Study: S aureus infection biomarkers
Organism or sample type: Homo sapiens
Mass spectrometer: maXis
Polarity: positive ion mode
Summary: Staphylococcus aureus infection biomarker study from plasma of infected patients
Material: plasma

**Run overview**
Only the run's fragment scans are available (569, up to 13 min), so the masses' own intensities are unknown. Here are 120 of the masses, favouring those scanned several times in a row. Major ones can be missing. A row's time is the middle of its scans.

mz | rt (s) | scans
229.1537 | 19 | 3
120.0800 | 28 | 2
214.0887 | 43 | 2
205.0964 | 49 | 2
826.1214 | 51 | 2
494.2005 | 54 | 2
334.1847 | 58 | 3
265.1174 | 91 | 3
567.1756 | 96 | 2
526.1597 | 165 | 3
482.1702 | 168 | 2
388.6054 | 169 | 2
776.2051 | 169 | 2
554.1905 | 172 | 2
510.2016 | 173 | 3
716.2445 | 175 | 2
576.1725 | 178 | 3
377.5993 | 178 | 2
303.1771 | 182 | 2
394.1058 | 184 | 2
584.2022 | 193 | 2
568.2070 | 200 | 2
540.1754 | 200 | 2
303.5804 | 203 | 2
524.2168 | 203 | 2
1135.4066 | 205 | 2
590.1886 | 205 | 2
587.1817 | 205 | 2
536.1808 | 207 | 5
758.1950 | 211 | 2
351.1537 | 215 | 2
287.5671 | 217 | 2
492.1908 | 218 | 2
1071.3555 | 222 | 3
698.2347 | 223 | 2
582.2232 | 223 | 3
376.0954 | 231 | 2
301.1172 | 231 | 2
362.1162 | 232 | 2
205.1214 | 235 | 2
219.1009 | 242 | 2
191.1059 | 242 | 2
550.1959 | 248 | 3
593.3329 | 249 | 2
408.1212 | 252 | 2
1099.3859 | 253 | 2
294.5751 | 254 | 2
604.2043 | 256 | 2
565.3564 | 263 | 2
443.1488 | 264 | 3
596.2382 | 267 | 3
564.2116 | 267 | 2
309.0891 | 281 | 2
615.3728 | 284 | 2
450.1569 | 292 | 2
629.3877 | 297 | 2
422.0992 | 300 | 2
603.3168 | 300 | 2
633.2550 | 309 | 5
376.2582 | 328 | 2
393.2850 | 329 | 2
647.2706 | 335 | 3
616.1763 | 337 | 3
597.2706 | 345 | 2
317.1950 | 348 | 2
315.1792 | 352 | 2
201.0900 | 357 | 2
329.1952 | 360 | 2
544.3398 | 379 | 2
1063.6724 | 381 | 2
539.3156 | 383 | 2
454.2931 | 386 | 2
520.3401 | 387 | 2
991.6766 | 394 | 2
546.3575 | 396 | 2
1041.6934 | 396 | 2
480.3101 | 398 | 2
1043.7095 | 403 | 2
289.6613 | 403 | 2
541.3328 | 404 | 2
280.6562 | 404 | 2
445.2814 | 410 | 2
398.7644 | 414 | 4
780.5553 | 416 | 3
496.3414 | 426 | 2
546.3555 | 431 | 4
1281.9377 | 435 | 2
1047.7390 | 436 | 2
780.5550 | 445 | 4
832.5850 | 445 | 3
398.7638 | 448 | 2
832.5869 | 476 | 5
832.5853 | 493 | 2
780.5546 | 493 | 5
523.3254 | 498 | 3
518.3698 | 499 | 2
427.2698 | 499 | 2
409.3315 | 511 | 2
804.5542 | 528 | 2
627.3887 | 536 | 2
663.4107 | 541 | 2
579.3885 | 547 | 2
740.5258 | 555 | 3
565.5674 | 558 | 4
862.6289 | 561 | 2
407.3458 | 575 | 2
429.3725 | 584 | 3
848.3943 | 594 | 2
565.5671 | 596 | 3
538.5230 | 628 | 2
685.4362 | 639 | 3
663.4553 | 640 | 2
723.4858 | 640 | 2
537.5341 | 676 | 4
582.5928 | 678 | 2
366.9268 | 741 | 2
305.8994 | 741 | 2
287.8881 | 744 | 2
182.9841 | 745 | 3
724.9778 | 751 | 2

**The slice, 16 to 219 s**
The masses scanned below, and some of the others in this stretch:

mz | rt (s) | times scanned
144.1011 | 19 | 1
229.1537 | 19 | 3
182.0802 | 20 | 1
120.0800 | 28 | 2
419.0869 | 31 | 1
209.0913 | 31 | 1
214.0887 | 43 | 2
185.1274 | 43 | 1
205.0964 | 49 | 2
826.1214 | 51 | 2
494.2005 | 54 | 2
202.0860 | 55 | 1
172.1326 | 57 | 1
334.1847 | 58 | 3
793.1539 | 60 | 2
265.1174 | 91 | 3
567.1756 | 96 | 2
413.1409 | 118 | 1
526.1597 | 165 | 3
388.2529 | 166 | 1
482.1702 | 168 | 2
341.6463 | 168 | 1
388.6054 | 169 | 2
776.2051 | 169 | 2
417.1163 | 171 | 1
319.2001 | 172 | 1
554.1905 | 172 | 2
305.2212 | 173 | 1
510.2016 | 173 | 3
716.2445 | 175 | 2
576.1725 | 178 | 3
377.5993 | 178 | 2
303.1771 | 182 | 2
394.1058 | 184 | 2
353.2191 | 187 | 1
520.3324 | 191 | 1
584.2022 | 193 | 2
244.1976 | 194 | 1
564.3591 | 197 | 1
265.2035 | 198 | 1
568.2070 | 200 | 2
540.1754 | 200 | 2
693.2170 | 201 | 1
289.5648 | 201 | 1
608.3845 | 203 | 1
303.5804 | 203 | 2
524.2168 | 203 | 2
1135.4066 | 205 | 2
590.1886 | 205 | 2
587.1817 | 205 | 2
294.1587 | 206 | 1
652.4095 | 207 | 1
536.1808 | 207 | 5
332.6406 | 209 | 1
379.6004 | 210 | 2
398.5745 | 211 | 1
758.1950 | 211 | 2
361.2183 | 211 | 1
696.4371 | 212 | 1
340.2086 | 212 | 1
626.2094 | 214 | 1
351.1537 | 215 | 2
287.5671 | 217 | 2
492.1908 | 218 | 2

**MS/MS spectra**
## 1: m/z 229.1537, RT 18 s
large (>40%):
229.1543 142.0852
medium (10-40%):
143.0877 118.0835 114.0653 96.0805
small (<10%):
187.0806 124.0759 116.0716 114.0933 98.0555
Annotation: Tentatively Tmap, CC(C(=O)N1CCCC1C(=O)[O-])[N+](C)(C)C (C11H21N2O3, [M]+). A better scan would help confirm this.
Possible structures for C11H20N2O3 [M]+ (probability): Tmap, CC(C(=O)N1CCCC1C(=O)[O-])[N+](C)(C)C, p=0.63; not listed, p=0.37
Assigned peaks: 229.1543 C11H21N2O3+ precursor; 142.0852 C7H12NO2+ (loss of C4H9NO); 124.0759 C7H10NO+; 96.0805 C6H10N+

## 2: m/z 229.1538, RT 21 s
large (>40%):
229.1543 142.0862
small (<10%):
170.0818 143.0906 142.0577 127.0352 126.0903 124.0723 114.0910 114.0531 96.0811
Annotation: Tentatively Tmap, CC(C(=O)N1CCCC1C(=O)[O-])[N+](C)(C)C (C11H21N2O3, [M]+).
Possible structures (probability): Tmap, CC(C(=O)N1CCCC1C(=O)[O-])[N+](C)(C)C as [M]+, p=0.68; C[N+](C)(C)CCC(=O)N1CCCC1C(=O)O as [M]+ (in silico), p=0.03; not listed, p=0.29
Assigned peaks: 229.1543 C11H21N2O3+ precursor; 142.0862 C7H12NO2+ (loss of C4H9NO); 114.0910 C6H12NO+; 114.0531 C5H8NO2+

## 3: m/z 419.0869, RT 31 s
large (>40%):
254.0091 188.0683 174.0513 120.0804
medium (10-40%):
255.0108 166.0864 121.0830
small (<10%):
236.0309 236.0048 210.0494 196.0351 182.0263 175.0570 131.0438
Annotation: Tentative formulas, best first: C14H19N4O9S+, score 0.09.

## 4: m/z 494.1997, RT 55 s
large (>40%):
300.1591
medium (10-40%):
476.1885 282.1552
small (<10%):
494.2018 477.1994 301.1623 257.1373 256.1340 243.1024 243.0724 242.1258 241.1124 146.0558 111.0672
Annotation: Ion C24H32NO10+, likely [M+H]+ of C24H31NO10; structure open.
Assigned peaks: 494.2018 C24H32NO10+ precursor; 476.1885 C24H30NO9+ (loss of H2O); 300.1591 C18H22NO3+; 282.1552 C11H24NO7+; 256.1340 C16H18NO2+; 243.1024 C15H15O3+

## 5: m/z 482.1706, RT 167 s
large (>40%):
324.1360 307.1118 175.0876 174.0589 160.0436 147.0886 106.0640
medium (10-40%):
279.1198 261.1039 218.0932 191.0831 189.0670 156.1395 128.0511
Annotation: Ion C20H28N5O7S+, likely [M+H]+ of C20H27N5O7S; structure open.
Assigned peaks: 307.1118 C15H19N2O3S+; 174.0589 C7H12NO2S+; 160.0436 C6H10NO2S+; 156.1395 C9H18NO+; 128.0511 C6H10NS+; 106.0640 C7H8N+

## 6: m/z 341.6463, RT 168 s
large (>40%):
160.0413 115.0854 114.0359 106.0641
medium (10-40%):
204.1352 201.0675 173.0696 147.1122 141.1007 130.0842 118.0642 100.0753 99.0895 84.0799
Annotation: By mass alone: 115.0854 C5H11N2O+, 99.0895 C5H11N2+, 84.0799 C5H10N+. Commonly read as 84.0799 (lysine or pipecolate immonium), though other structures fit.

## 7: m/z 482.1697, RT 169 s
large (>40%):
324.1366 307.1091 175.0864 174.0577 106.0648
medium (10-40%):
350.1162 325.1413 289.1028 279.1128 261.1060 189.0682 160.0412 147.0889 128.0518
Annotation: Ion C20H28N5O7S+, likely [M+H]+ of C20H27N5O7S; structure open.
Assigned peaks: 175.0864 C10H11N2O+; 174.0577 C7H12NO2S+; 160.0412 C6H10NO2S+; 128.0518 C6H10NS+; 106.0648 C7H8N+

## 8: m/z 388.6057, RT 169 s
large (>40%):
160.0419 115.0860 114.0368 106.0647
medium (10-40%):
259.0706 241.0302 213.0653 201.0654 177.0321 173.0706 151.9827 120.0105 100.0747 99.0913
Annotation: By mass alone: 115.0860 C5H11N2O+, 99.0913 C5H11N2+.

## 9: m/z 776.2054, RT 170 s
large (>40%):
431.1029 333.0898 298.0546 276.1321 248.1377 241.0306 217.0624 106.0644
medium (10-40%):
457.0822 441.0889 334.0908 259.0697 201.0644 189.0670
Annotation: Unknown.

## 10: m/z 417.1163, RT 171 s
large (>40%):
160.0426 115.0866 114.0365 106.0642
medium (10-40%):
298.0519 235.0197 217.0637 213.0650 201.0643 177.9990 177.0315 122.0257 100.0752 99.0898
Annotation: By mass alone: 115.0866 C5H11N2O+, 99.0898 C5H11N2+.

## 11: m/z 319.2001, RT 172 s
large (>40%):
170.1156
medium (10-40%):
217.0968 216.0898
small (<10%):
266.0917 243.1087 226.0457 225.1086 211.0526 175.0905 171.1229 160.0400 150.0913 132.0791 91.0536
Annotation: Ion C18H27N2O3+, likely [M+H]+ of C18H26N2O3; structure open.
Assigned peaks: 217.0968 C12H13N2O2+; 170.1156 C9H16NO2+; 160.0400 C9H6NO2+; 150.0913 C9H12NO+; 132.0791 C9H10N+; 91.0536 C7H7+

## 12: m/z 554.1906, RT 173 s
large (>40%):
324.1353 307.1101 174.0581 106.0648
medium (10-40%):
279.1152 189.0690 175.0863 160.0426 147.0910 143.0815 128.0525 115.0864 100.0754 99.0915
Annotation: By mass alone: 115.0864 C5H11N2O+, 99.0915 C5H11N2+.

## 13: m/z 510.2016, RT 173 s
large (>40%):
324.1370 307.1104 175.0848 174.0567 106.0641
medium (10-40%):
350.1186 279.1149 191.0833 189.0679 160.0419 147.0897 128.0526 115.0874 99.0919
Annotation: Reads as calcium adduct ion (CaC18H38N4O8S+).

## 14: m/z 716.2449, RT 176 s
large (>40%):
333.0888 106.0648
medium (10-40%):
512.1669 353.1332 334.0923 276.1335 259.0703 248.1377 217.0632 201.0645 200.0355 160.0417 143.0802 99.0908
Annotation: By mass alone: 99.0908 C5H11N2+.

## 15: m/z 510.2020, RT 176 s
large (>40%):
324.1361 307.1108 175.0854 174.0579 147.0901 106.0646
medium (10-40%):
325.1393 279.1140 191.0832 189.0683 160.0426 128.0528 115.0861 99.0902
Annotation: Reads as calcium adduct ion (CaC18H38N4O8S+).

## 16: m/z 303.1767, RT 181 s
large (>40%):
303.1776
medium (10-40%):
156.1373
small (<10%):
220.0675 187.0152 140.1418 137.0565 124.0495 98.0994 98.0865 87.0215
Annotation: Best ion formula, uncertain: C14H24N4NaO2+. A better scan would help confirm this.
Assigned peaks: 303.1776 C14H24N4NaO2+ precursor; 156.1373 C9H18NO+; 140.1418 C9H18N+; 137.0565 C6H10NaO2+

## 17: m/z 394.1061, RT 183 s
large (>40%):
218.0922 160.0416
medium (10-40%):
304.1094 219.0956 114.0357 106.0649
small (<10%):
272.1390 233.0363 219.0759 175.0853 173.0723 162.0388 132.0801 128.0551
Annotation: Ion C17H20N3O6S+, likely [M+H]+ of C17H19N3O6S; structure open.
Assigned peaks: 304.1094 C15H18N3O2S+ (loss of C2H2O4); 272.1390 C15H18N3O2+; 219.0759 C11H11N2O3+; 218.0922 C11H12N3O2+; 175.0853 C10H11N2O+; 162.0388 C5H8NO5+; 160.0416 C6H10NO2S+; 132.0801 C9H10N+; 114.0357 C5H8NS+; 106.0649 C7H8N+

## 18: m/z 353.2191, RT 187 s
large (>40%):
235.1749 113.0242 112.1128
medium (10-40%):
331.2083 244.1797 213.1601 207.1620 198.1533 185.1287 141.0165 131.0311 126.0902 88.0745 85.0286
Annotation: Precursor loses C6H10O4 to 207.1620. By mass alone: 113.0242 C5H5O3+, 112.1128 C7H14N+, 88.0745 C4H10NO+, 85.0286 C4H5O2+.

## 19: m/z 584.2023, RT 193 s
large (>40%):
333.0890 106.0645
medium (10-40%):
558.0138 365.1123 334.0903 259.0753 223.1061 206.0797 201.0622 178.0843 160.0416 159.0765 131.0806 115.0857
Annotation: By mass alone: 115.0857 C5H11N2O+.

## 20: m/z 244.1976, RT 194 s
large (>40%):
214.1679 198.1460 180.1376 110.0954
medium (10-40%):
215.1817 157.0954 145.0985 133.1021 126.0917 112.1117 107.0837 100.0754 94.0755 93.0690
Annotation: Unassigned.

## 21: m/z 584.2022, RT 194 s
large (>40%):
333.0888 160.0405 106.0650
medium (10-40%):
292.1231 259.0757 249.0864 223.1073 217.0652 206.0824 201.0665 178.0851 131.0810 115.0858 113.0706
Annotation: By mass alone: 115.0858 C5H11N2O+.

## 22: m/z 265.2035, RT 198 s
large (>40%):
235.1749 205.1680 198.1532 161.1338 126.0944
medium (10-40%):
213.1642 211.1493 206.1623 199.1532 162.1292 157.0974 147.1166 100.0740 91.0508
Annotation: Unassigned.

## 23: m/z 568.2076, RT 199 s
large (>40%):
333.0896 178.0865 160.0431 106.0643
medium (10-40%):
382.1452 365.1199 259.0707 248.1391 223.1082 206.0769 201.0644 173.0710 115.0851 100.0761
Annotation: Best ion formula, uncertain: C24H34N5O9S+.
Assigned peaks: 206.0769 C6H12N3O5+; 178.0865 C10H12NO2+; 173.0710 C10H9N2O+; 160.0431 C6H10NO2S+; 106.0643 C7H8N+; 100.0761 C5H10NO+

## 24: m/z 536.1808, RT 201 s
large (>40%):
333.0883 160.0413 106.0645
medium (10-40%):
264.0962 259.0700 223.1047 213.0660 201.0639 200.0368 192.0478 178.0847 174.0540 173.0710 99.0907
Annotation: Ion C23H30N5O8S+, likely [M+H]+ of C23H29N5O8S; structure open.
Possible structures for C23H29N5O8S [M+H]+ (probability): CCN1CCN(C(=O)NC(C(=O)NC(C(=O)O)C2NC(C(=O)O)C(C)(C)S2)c2ccccc2)C(=O)C1=O, p=0.43; CCN(CCNC(=O)NC(C(=O)NC1C(=O)N2C1SC(C)(C)C2C(=O)O)c1ccccc1)C(=O)C(=O)O, p=0.22; not listed, p=0.35
Assigned peaks: 264.0962 C12H14N3O4+; 200.0368 C8H10NO3S+; 178.0847 C10H12NO2+; 174.0540 C10H8NO2+; 173.0710 C10H9N2O+; 160.0413 C6H10NO2S+; 106.0645 C7H8N+; 99.0907 C5H11N2+

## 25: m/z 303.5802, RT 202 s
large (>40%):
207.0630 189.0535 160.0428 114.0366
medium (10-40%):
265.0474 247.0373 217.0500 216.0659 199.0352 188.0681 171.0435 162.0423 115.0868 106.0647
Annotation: Unassigned.

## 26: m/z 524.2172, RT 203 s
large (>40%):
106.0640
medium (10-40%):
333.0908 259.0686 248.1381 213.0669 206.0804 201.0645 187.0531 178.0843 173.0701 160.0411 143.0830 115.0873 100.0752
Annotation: Best ion formula, uncertain: C23H34N5O7S+.
Assigned peaks: 248.1381 C13H18N3O2+; 206.0804 C11H12NO3+; 173.0701 C10H9N2O+; 160.0411 C6H10NO2S+; 115.0873 C5H11N2O+; 106.0640 C7H8N+; 100.0752 C5H10NO+

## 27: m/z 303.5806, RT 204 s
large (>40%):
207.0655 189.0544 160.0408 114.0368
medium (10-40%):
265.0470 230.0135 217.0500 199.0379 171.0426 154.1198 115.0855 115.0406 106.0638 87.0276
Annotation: No annotation.

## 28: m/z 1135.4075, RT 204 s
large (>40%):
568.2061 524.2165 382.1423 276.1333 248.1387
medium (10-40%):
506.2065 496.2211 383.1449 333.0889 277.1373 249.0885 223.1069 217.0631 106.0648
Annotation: Best ion formula, uncertain: C48H67N10O18S2+.
Assigned peaks: 106.0648 C7H8N+

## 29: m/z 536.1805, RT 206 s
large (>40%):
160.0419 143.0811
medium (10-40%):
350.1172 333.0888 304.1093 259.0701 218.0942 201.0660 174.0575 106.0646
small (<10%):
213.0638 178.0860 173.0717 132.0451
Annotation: [M+H]+ of C23H29N5O8S; a weak lead is CCN1CCN(C(=O)NC(C(=O)NC(C(=O)O)C2NC(C(=O)O)C(C)(C)S2)c2ccccc2)C(=O)C1=O or something close to it.
Assigned peaks: 178.0860 C10H12NO2+; 174.0575 C7H12NO2S+; 160.0419 C6H10NO2S+; 143.0811 C6H11N2O2+; 132.0451 C8H6NO+; 106.0646 C7H8N+

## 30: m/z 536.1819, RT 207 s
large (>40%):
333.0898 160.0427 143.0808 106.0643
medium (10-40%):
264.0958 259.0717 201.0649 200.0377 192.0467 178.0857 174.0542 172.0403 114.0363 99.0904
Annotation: Ion C23H30N5O8S+, likely [M+H]+ of C23H29N5O8S; structure open.
Assigned peaks: 192.0467 C10H10NOS+; 178.0857 C10H12NO2+; 174.0542 C10H8NO2+; 160.0427 C6H10NO2S+; 143.0808 C6H11N2O2+; 114.0363 C5H8NS+; 106.0643 C7H8N+; 99.0904 C5H11N2+

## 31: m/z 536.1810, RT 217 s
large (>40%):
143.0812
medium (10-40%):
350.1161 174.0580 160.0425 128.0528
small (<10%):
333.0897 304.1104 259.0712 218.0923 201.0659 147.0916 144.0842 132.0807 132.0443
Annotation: [M+H]+ of C23H29N5O8S; a weak lead is CCN1CCN(C(=O)NC(C(=O)NC(C(=O)O)C2NC(C(=O)O)C(C)(C)S2)c2ccccc2)C(=O)C1=O or something close to it. Likely class: Carboxylic acids and derivatives.
Assigned peaks: 218.0923 C11H12N3O2+; 174.0580 C7H12NO2S+; 160.0425 C6H10NO2S+; 147.0916 C9H11N2+; 143.0812 C6H11N2O2+; 132.0807 C9H10N+; 132.0443 C8H6NO+; 128.0528 C6H10NS+

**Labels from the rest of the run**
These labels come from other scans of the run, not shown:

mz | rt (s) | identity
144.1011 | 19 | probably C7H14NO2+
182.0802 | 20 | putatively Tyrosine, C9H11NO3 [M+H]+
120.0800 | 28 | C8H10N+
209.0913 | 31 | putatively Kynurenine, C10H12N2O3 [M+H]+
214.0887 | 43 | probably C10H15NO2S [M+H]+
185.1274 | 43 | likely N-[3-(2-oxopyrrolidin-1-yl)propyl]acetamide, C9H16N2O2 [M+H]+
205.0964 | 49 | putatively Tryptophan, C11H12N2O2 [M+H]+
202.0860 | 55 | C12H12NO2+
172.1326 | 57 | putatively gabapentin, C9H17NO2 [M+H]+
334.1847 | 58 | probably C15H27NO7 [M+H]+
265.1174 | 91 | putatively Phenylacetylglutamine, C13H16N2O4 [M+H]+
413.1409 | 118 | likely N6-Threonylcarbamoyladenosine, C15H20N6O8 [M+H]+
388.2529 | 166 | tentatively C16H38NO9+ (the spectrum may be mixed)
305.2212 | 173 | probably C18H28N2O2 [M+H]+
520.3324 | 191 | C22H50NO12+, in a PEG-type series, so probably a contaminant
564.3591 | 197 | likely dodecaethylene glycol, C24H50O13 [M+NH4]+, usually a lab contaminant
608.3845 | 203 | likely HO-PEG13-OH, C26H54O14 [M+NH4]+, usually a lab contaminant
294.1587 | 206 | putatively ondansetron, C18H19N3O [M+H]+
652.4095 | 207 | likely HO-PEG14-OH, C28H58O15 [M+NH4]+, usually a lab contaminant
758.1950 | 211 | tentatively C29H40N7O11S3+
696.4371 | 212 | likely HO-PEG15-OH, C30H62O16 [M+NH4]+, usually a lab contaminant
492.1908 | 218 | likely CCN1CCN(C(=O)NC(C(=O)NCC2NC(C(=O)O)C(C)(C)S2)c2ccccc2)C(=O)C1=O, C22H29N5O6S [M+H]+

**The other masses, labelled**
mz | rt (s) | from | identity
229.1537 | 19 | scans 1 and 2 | tentatively Tmap, C11H21N2O3 [M]+
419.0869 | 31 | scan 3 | no label
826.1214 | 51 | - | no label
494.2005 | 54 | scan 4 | probably C24H31NO10 [M+H]+
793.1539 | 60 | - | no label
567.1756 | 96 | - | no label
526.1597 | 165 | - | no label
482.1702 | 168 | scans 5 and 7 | probably C20H27N5O7S [M+H]+
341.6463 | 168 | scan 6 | no label
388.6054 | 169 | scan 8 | no label
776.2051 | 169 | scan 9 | no label
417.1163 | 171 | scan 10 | no label
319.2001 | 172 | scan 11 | probably C18H26N2O3 [M+H]+
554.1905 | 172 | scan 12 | no label
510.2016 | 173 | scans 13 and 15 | probably a calcium adduct ion
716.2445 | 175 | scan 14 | no label
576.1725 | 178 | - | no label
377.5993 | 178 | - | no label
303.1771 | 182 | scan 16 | tentatively C14H24N4NaO2+
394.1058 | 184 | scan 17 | probably C17H19N3O6S [M+H]+
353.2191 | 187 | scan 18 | no label
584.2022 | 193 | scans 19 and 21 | no label
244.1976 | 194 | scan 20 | no label
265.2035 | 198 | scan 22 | no label
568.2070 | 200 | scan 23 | tentatively C24H34N5O9S+
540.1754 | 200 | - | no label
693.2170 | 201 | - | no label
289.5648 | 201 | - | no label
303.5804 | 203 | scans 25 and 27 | no label
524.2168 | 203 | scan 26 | tentatively C23H34N5O7S+
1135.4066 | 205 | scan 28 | tentatively C48H67N10O18S2+
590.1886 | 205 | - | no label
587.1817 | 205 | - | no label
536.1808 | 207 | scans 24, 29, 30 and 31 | tentatively CCN1CCN(C(=O)NC(C(=O)NC(C(=O)O)C2NC(C(=O)O)C(C)(C)S2)c2ccccc2)C(=O)C1=O or an isomer, C23H29N5O8S [M+H]+
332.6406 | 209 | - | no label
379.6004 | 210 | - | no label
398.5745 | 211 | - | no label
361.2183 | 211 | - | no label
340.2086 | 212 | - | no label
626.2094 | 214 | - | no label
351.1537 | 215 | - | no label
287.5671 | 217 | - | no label